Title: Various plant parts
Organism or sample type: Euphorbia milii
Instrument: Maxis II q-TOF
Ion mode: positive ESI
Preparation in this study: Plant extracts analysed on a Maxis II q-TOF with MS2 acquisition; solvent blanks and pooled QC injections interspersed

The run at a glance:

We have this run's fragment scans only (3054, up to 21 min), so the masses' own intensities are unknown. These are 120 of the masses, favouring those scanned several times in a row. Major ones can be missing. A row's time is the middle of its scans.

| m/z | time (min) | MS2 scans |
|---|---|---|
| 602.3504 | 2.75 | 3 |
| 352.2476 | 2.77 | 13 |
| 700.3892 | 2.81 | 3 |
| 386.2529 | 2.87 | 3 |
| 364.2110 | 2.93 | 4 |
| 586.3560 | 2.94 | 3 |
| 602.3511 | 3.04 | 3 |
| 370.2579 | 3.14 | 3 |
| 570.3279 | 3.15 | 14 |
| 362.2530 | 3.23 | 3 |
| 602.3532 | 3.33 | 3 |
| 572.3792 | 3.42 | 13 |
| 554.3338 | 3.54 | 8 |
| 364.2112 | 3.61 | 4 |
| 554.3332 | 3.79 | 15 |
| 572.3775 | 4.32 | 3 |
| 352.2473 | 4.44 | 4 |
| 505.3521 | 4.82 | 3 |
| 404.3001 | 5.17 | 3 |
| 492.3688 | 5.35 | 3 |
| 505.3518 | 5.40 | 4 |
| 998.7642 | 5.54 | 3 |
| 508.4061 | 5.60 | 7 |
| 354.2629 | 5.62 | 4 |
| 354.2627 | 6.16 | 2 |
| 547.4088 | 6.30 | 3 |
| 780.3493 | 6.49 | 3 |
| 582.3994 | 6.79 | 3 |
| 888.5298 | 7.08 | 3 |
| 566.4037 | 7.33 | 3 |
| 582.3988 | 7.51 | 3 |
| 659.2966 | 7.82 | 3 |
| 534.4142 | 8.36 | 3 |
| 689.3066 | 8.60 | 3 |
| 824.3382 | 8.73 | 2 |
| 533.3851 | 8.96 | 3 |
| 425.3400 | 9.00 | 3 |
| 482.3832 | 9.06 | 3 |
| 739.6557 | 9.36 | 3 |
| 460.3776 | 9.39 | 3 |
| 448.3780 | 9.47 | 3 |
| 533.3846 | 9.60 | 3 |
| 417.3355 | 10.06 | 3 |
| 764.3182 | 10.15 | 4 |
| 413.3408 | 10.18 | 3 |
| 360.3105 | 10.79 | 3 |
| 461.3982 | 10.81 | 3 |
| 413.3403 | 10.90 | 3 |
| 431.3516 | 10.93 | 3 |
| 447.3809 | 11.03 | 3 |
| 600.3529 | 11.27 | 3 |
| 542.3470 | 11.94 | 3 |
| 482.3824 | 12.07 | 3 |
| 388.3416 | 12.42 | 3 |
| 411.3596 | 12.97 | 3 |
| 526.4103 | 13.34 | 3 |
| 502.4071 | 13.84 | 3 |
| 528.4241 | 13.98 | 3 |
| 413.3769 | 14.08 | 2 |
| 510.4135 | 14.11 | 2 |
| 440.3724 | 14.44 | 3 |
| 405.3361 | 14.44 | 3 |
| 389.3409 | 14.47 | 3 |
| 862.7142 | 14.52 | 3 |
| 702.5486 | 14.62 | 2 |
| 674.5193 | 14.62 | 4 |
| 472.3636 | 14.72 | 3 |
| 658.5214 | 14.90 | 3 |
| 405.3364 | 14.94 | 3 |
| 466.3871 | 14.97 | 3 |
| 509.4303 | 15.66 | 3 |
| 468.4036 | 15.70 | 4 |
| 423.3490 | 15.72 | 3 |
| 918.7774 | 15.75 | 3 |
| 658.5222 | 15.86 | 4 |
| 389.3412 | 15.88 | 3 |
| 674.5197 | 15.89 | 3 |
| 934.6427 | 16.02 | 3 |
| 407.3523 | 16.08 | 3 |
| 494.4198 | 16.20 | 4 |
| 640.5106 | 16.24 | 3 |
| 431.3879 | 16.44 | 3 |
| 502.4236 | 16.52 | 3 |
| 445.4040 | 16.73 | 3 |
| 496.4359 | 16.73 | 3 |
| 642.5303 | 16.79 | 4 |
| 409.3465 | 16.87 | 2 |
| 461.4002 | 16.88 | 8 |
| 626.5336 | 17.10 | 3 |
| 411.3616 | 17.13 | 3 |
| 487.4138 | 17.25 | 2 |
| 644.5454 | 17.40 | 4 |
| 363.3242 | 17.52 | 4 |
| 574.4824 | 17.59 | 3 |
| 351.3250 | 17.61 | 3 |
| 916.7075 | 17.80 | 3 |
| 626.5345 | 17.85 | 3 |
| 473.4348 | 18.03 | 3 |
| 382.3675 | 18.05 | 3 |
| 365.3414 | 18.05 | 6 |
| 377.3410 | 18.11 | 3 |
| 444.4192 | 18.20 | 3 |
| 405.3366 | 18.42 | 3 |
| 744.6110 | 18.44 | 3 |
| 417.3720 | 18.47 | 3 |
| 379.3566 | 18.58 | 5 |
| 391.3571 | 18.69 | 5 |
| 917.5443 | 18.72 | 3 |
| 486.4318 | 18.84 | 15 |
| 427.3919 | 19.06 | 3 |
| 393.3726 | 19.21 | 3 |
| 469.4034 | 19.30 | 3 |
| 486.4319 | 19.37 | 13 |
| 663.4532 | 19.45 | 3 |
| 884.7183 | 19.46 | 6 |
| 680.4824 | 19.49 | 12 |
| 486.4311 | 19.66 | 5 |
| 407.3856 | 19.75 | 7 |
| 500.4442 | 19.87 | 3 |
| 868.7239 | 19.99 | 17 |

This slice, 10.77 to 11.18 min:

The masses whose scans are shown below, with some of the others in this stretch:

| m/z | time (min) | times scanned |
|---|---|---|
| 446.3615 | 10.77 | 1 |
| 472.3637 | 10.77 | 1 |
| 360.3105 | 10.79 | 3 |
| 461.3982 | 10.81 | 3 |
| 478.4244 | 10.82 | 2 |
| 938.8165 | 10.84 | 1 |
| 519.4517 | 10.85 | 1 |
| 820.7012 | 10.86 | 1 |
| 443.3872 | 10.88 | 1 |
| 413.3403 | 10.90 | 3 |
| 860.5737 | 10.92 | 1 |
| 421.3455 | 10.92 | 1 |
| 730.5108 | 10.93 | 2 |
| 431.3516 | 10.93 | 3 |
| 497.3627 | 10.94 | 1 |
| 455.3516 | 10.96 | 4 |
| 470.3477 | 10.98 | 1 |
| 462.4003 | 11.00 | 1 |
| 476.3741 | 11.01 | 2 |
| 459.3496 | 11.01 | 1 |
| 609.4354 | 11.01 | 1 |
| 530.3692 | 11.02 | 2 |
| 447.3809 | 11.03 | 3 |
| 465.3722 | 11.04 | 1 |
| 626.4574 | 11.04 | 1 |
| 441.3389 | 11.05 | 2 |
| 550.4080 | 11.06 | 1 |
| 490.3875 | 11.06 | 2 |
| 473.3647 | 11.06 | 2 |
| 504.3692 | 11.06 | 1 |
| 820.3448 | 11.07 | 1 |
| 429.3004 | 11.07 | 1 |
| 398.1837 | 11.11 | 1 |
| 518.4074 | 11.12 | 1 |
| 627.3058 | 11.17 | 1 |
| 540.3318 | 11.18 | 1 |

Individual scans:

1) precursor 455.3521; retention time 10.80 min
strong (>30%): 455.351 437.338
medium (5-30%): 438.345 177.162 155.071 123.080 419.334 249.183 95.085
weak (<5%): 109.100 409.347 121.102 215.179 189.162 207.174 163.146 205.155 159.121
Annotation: Composition C30H47O3+; not identified further. (p = 0.99).
Peak formulas, by exact mass:
95.085 C7H11+
109.100 C8H13+
123.080 C8H11O+
155.071 C8H11O3+
163.146 C12H19+
177.162 C13H21+
189.162 C14H21+
207.174 C14H23O+
215.179 C16H23+
249.183 C16H25O2+
409.347 C29H45O+ (loss of CH2O2)
419.334 C30H43O+ (loss of 2 H2O)
437.338 C30H45O2+ (loss of H2O)
455.351 C30H47O3+ precursor

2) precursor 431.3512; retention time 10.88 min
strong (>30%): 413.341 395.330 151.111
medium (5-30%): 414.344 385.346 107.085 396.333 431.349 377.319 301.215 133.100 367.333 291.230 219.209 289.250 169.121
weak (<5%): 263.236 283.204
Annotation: Composition C28H47O3+; not identified further. (p = 1.00).
Peak formulas, by exact mass:
107.085 C8H11+
151.111 C10H15O+
169.121 C10H17O2+
219.209 C16H27+
263.236 C18H31O+ (loss of C10H16O2)
289.250 C20H33O+ (loss of C8H14O2)
291.230 C19H31O2+ (loss of C9H16O)
301.215 C20H29O2+ (loss of C8H18O)
367.333 C27H43+ (loss of CH2O2 + H2O)
377.319 C28H41+ (loss of 3 H2O)
385.346 C27H45O+ (loss of CH2O2)
395.330 C28H43O+ (loss of 2 H2O)
413.341 C28H45O2+ (loss of H2O)
431.349 C28H47O3+ precursor

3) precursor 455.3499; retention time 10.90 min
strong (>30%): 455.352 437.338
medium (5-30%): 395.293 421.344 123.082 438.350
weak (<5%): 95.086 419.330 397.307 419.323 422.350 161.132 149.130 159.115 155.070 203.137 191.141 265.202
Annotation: Best ion formula, uncertain: C30H47O3+. (p = 0.81).
Peak formulas, by exact mass:
95.086 C7H11+
123.082 C8H11O+
155.070 C8H11O3+
159.115 C12H15+
191.141 C13H19O+
395.293 C27H39O2+ (loss of C3H8O)
397.307 C27H41O2+ (loss of C3H6O)
419.330 C30H43O+ (loss of 2 H2O)
437.338 C30H45O2+ (loss of H2O)
455.352 C30H47O3+ precursor

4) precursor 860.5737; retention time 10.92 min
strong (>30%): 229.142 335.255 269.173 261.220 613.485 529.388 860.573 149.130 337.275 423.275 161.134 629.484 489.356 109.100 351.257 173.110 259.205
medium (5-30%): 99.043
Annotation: Unknown.

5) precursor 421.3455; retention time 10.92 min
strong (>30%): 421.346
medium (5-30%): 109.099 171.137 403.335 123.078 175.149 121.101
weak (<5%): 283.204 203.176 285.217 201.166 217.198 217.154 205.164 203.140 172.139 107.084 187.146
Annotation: Best ion formula, uncertain: C30H45O+. This ion alone may not settle the call. (p = 0.86).
Peak formulas, by exact mass:
107.084 C8H11+
109.099 C8H13+
123.078 C8H11O+
175.149 C13H19+
187.146 C14H19+
283.204 C20H27O+ (loss of C10H18)
285.217 C20H29O+ (loss of C10H16)
403.335 C30H43+ (loss of H2O)
421.346 C30H45O+ precursor

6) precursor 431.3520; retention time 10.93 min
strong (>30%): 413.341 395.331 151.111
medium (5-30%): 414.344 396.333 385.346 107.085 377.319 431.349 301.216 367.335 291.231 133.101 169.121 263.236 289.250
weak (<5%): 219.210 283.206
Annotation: Composition C28H47O3+; not identified further. (p = 1.00).
Peak formulas, by exact mass:
107.085 C8H11+
151.111 C10H15O+
169.121 C10H17O2+
219.210 C16H27+
263.236 C18H31O+ (loss of C10H16O2)
289.250 C20H33O+ (loss of C8H14O2)
291.231 C19H31O2+ (loss of C9H16O)
301.216 C20H29O2+ (loss of C8H18O)
367.335 C27H43+ (loss of CH2O2 + H2O)
377.319 C28H41+ (loss of 3 H2O)
385.346 C27H45O+ (loss of CH2O2)
395.331 C28H43O+ (loss of 2 H2O)
413.341 C28H45O2+ (loss of H2O)
431.349 C28H47O3+ precursor

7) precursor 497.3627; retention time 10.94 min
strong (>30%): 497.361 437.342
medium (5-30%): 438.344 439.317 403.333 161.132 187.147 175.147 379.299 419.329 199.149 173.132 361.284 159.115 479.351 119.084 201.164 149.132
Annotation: Composition C32H49O4+; not identified further. (p = 1.00).
Peak formulas, by exact mass:
119.084 C9H11+
159.115 C12H15+
173.132 C13H17+
175.147 C13H19+
187.147 C14H19+
199.149 C15H19+
201.164 C15H21+
361.284 C27H37+ (loss of C5H12O4)
379.299 C27H39O+ (loss of C5H10O3)
403.333 C30H43+ (loss of C2H6O4)
419.329 C30H43O+ (loss of C2H6O3)
437.342 C30H45O2+ (loss of C2H4O2)
439.317 C29H43O3+ (loss of C3H6O)
479.351 C32H47O3+ (loss of H2O)
497.361 C32H49O4+ precursor

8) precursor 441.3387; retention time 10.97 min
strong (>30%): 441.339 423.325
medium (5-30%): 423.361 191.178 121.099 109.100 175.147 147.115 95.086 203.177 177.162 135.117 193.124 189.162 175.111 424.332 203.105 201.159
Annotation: Best ion formula, uncertain: C29H45O3+. (p = 0.72).
Peak formulas, by exact mass:
95.086 C7H11+
109.100 C8H13+
135.117 C10H15+
147.115 C11H15+
175.111 C12H15O+
175.147 C13H19+
177.162 C13H21+
189.162 C14H21+
191.178 C14H23+
203.105 C13H15O2+
203.177 C15H23+
423.325 C29H43O2+ (loss of H2O)
441.339 C29H45O3+ precursor

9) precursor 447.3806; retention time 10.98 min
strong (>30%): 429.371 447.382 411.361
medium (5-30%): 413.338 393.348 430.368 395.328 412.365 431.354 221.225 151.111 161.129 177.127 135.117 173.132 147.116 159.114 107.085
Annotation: Ion C29H51O3+, likely [M+H]+ of C29H50O3; structure open. (p = 0.84).
Peak formulas, by exact mass:
107.085 C8H11+
135.117 C10H15+
147.116 C11H15+
151.111 C10H15O+
173.132 C13H17+
177.127 C12H17O+
221.225 C16H29+
393.348 C29H45+ (loss of 3 H2O)
395.328 C28H43O+
411.361 C29H47O+ (loss of 2 H2O)
413.338 C28H45O2+
429.371 C29H49O2+ (loss of H2O)
431.354 C28H47O3+ (loss of CH4)
447.382 C29H51O3+ precursor

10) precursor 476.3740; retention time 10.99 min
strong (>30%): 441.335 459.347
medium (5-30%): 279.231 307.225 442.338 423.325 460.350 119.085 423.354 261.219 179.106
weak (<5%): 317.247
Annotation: Ion C29H50NO4+, likely [M+NH4]+ of C29H46O4; structure open. (p = 0.87).
Peak formulas, by exact mass:
119.085 C9H11+
179.106 C11H15O2+
261.219 C18H29O+
279.231 C18H31O2+ (loss of C11H19NO2)
307.225 C19H31O3+ (loss of C10H19NO)
317.247 C21H33O2+ (loss of C8H17NO2)
423.325 C29H43O2+ (loss of 2 H2O + NH3)
441.335 C29H45O3+ (loss of H2O + NH3)
459.347 C29H47O4+ (loss of NH3)

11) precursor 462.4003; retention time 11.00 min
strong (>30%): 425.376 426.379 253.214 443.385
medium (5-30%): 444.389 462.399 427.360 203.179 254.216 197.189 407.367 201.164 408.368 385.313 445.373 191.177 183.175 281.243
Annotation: Formula candidates: C28H52N3O2+ 0.42. Neutral losses: H2O to 444.389, H2O + NH3 to 427.360, 2 H2O to 426.379.

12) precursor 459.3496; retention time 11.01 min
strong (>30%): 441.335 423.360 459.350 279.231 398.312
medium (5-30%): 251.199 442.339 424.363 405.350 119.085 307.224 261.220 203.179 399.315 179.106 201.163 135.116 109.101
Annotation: Best ion formula, uncertain: C29H47O4+. (p = 0.51).
Peak formulas, by exact mass:
109.101 C8H13+
119.085 C9H11+
135.116 C10H15+
179.106 C11H15O2+
201.163 C15H21+
203.179 C15H23+
251.199 C16H27O2+
261.220 C18H29O+ (loss of C11H18O3)
279.231 C18H31O2+ (loss of C11H16O2)
307.224 C19H31O3+ (loss of C10H16O)
441.335 C29H45O3+ (loss of H2O)
459.350 C29H47O4+ precursor

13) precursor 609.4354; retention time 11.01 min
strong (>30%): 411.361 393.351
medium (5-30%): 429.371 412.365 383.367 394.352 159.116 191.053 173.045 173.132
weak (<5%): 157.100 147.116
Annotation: Ion C35H61O8+, likely [M+H]+ of C35H60O8; structure open. (p = 0.93). Class: Steroids and steroid derivatives.
Peak formulas, by exact mass:
147.116 C11H15+
157.100 C12H13+
159.116 C12H15+
173.045 C7H9O5+
173.132 C13H17+
191.053 C7H11O6+
383.367 C28H47+
411.361 C29H47O+ (loss of C6H14O7)
429.371 C29H49O2+ (loss of C6H12O6)

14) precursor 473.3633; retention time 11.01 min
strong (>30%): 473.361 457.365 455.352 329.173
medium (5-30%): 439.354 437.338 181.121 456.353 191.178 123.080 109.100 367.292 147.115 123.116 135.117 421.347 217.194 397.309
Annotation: Composition C30H49O4+; not identified further. This ion alone may not settle the call. (p = 0.95).
Peak formulas, by exact mass:
109.100 C8H13+
123.080 C8H11O+
123.116 C9H15+
135.117 C10H15+
147.115 C11H15+
181.121 C11H17O2+
191.178 C14H23+
217.194 C16H25+
397.309 C27H41O2+ (loss of C3H8O2)
437.338 C30H45O2+ (loss of 2 H2O)
455.352 C30H47O3+ (loss of H2O)
473.361 C30H49O4+ precursor

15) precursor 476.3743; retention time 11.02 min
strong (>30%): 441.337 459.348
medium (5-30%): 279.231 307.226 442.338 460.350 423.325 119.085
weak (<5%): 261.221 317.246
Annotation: Composition C29H50NO4+; not identified further. (p = 0.98).
Peak formulas, by exact mass:
119.085 C9H11+
261.221 C18H29O+
279.231 C18H31O2+ (loss of C11H19NO2)
307.226 C19H31O3+ (loss of C10H19NO)
317.246 C21H33O2+ (loss of C8H17NO2)
423.325 C29H43O2+ (loss of 2 H2O + NH3)
441.337 C29H45O3+ (loss of H2O + NH3)
459.348 C29H47O4+ (loss of NH3)

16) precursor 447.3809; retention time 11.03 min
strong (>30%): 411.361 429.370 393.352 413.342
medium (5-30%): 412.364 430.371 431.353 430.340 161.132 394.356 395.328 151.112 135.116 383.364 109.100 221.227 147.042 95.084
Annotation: Ion C29H51O3+, likely [M+H]+ of C29H50O3; structure open. (p = 0.84).
Peak formulas, by exact mass:
95.084 C7H11+
109.100 C8H13+
135.116 C10H15+
147.042 C9H7O2+
151.112 C10H15O+
221.227 C16H29+
383.364 C28H47+ (loss of CH2O2 + H2O)
393.352 C29H45+ (loss of 3 H2O)
395.328 C28H43O+
411.361 C29H47O+ (loss of 2 H2O)
413.342 C28H45O2+
429.370 C29H49O2+ (loss of H2O)
431.353 C28H47O3+ (loss of CH4)

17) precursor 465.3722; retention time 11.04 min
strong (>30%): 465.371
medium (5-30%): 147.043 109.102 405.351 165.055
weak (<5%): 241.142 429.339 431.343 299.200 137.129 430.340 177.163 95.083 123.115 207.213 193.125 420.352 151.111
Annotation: Best ion formula, uncertain: C32H49O2+. A better scan would help confirm this. (p = 0.87).
Peak formulas, by exact mass:
109.102 C8H13+
123.115 C9H15+
147.043 C9H7O2+
151.111 C10H15O+
177.163 C13H21+
207.213 C15H27+
299.200 C20H27O2+ (loss of C12H22)
405.351 C30H45+ (loss of C2H4O2)
465.371 C32H49O2+ precursor

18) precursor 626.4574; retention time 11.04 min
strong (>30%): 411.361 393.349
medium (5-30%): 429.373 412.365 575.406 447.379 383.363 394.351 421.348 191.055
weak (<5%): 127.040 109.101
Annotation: Elutes with scan 13, and together they fit one molecule, C35H60O8, as [M+H]+ there and [M+NH4]+ here. That would make the ion C35H64NO8+.

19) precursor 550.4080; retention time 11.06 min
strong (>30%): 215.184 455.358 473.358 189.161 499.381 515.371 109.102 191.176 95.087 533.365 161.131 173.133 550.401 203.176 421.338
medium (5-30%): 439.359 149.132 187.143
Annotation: Best ion formula, uncertain: C32H56NO6+. A better scan would help confirm this. (p = 0.86).
Peak formulas, by exact mass:
95.087 C7H11+
109.102 C8H13+
173.133 C13H17+
189.161 C14H21+
439.359 C30H47O2+
473.358 C30H49O4+ (loss of C2H7NO2)
515.371 C32H51O5+ (loss of H2O + NH3)

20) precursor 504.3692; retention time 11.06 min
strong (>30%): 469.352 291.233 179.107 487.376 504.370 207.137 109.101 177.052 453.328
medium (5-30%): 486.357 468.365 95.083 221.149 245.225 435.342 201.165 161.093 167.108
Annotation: Best ion formula, uncertain: C30H50NO5+. (p = 0.63).
Peak formulas, by exact mass:
109.101 C8H13+
167.108 C10H15O2+
179.107 C11H15O2+
201.165 C15H21+
207.137 C13H19O2+
245.225 C18H29+
291.233 C19H31O2+
435.342 C27H47O4+ (loss of C3H3NO)
486.357 C30H48NO4+ (loss of H2O)
504.370 C30H50NO5+ precursor

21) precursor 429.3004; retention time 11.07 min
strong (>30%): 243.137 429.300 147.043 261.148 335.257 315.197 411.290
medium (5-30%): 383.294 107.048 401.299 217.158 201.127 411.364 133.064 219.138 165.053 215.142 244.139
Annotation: Best ion formula, uncertain: C27H41O4+. (p = 0.87).
Peak formulas, by exact mass:
107.048 C7H7O+
133.064 C9H9O+
147.043 C9H7O2+
165.053 C9H9O3+
201.127 C14H17O+
215.142 C15H19O+
217.158 C15H21O+
219.138 C14H19O2+
243.137 C16H19O2+ (loss of C11H22O2)
261.148 C16H21O3+ (loss of C11H20O)
315.197 C20H27O3+ (loss of C7H14O)
335.257 C21H35O3+ (loss of C6H6O)
383.294 C26H39O2+ (loss of CH2O2)
411.290 C27H39O3+ (loss of H2O)
429.300 C27H41O4+ precursor

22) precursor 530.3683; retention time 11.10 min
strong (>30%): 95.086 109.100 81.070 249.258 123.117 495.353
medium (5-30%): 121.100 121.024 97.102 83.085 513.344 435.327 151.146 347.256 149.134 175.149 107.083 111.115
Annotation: Neutral losses: NH3 to 513.344. By mass alone: 111.115 C8H15+, 97.102 C7H13+, 83.085 C6H11+.

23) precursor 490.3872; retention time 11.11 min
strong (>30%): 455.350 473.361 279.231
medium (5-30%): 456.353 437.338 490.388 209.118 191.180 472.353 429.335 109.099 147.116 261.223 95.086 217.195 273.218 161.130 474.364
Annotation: Best ion formula, uncertain: C30H52NO4+. (p = 0.78).
Peak formulas, by exact mass:
95.086 C7H11+
109.099 C8H13+
147.116 C11H15+
191.180 C14H23+
209.118 C12H17O3+
217.195 C16H25+
261.223 C18H29O+
273.218 C19H29O+
279.231 C18H31O2+
429.335 C28H45O3+ (loss of C2H7NO)
437.338 C30H45O2+ (loss of 2 H2O + NH3)
455.350 C30H47O3+ (loss of H2O + NH3)
473.361 C30H49O4+ (loss of NH3)
490.388 C30H52NO4+ precursor

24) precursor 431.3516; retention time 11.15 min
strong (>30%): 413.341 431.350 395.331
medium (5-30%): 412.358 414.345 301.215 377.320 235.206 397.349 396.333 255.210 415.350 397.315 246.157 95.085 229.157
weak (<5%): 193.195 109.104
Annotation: Best ion formula, uncertain: C28H47O3+. (p = 0.80).
Peak formulas, by exact mass:
95.085 C7H11+
193.195 C14H25+
229.157 C16H21O+
235.206 C16H27O+ (loss of C12H20O2)
255.210 C19H27+ (loss of C9H20O3)
301.215 C20H29O2+ (loss of C8H18O)
377.320 C28H41+ (loss of 3 H2O)
395.331 C28H43O+ (loss of 2 H2O)
413.341 C28H45O2+ (loss of H2O)
431.350 C28H47O3+ precursor

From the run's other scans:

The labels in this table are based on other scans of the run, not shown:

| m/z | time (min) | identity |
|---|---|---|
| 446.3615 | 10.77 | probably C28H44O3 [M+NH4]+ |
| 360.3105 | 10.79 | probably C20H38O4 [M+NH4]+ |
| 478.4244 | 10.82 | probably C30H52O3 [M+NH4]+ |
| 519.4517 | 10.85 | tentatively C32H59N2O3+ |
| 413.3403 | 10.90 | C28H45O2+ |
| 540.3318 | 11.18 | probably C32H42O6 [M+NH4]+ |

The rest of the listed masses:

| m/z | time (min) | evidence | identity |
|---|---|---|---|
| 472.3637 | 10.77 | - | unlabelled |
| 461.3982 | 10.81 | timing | probably [M+H]+ of the molecule that gives 478.4244 (C30H52O3) |
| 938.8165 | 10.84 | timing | probably [2M+NH4]+ of the molecule that gives 478.4244 (C30H52O3) |
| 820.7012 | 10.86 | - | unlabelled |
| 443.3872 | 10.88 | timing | probably [M+H-H2O]+ of the molecule that gives 478.4244 (C30H52O3) |
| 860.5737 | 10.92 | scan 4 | unlabelled |
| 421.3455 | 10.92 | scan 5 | tentatively C30H45O+ |
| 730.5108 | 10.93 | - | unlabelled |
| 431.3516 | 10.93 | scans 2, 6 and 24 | C28H47O3+ |
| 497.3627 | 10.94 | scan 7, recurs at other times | C32H49O4+ (perhaps background, or a peak's tail) |
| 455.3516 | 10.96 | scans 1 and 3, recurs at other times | C30H47O3+ (perhaps background, or a peak's tail) |
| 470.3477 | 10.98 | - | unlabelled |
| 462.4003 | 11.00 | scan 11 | unlabelled |
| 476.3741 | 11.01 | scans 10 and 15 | probably C29H46O4 [M+NH4]+ |
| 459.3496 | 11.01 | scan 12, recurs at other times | tentatively C29H47O4+ (perhaps background, or a peak's tail) |
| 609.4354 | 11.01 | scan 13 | probably C35H60O8 [M+H]+ |
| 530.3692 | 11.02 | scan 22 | unlabelled |
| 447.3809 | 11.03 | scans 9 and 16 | probably C29H50O3 [M+H]+ |
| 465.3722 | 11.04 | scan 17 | tentatively C32H49O2+ |
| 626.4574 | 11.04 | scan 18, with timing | probably [M+NH4]+ of the molecule that gives 609.4354 (C35H60O8) |
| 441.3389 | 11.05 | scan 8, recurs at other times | tentatively C29H45O3+ (perhaps background, or a peak's tail) |
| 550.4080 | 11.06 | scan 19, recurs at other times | tentatively C32H56NO6+ (perhaps background, or a peak's tail) |
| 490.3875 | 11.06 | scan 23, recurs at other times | tentatively C30H52NO4+ (perhaps background, or a peak's tail) |
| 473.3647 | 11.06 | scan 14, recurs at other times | probably C30H49O4+ (perhaps background, or a peak's tail) |
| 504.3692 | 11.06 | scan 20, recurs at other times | tentatively C30H50NO5+ (perhaps background, or a peak's tail) |
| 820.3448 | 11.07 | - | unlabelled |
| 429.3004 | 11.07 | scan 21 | tentatively C27H41O4+ |
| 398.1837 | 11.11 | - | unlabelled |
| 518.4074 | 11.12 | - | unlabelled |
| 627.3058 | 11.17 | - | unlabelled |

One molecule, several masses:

- At 10.82 min, 4 masses probably come from one molecule, C30H52O3: 478.4244 [M+NH4]+, 461.3982 [M+H]+, 443.3872 [M+H-H2O]+ and 938.8165 [2M+NH4]+.
- At 11.01 min, 2 masses probably come from one molecule, C35H60O8: 609.4354 [M+H]+ and 626.4574 [M+NH4]+.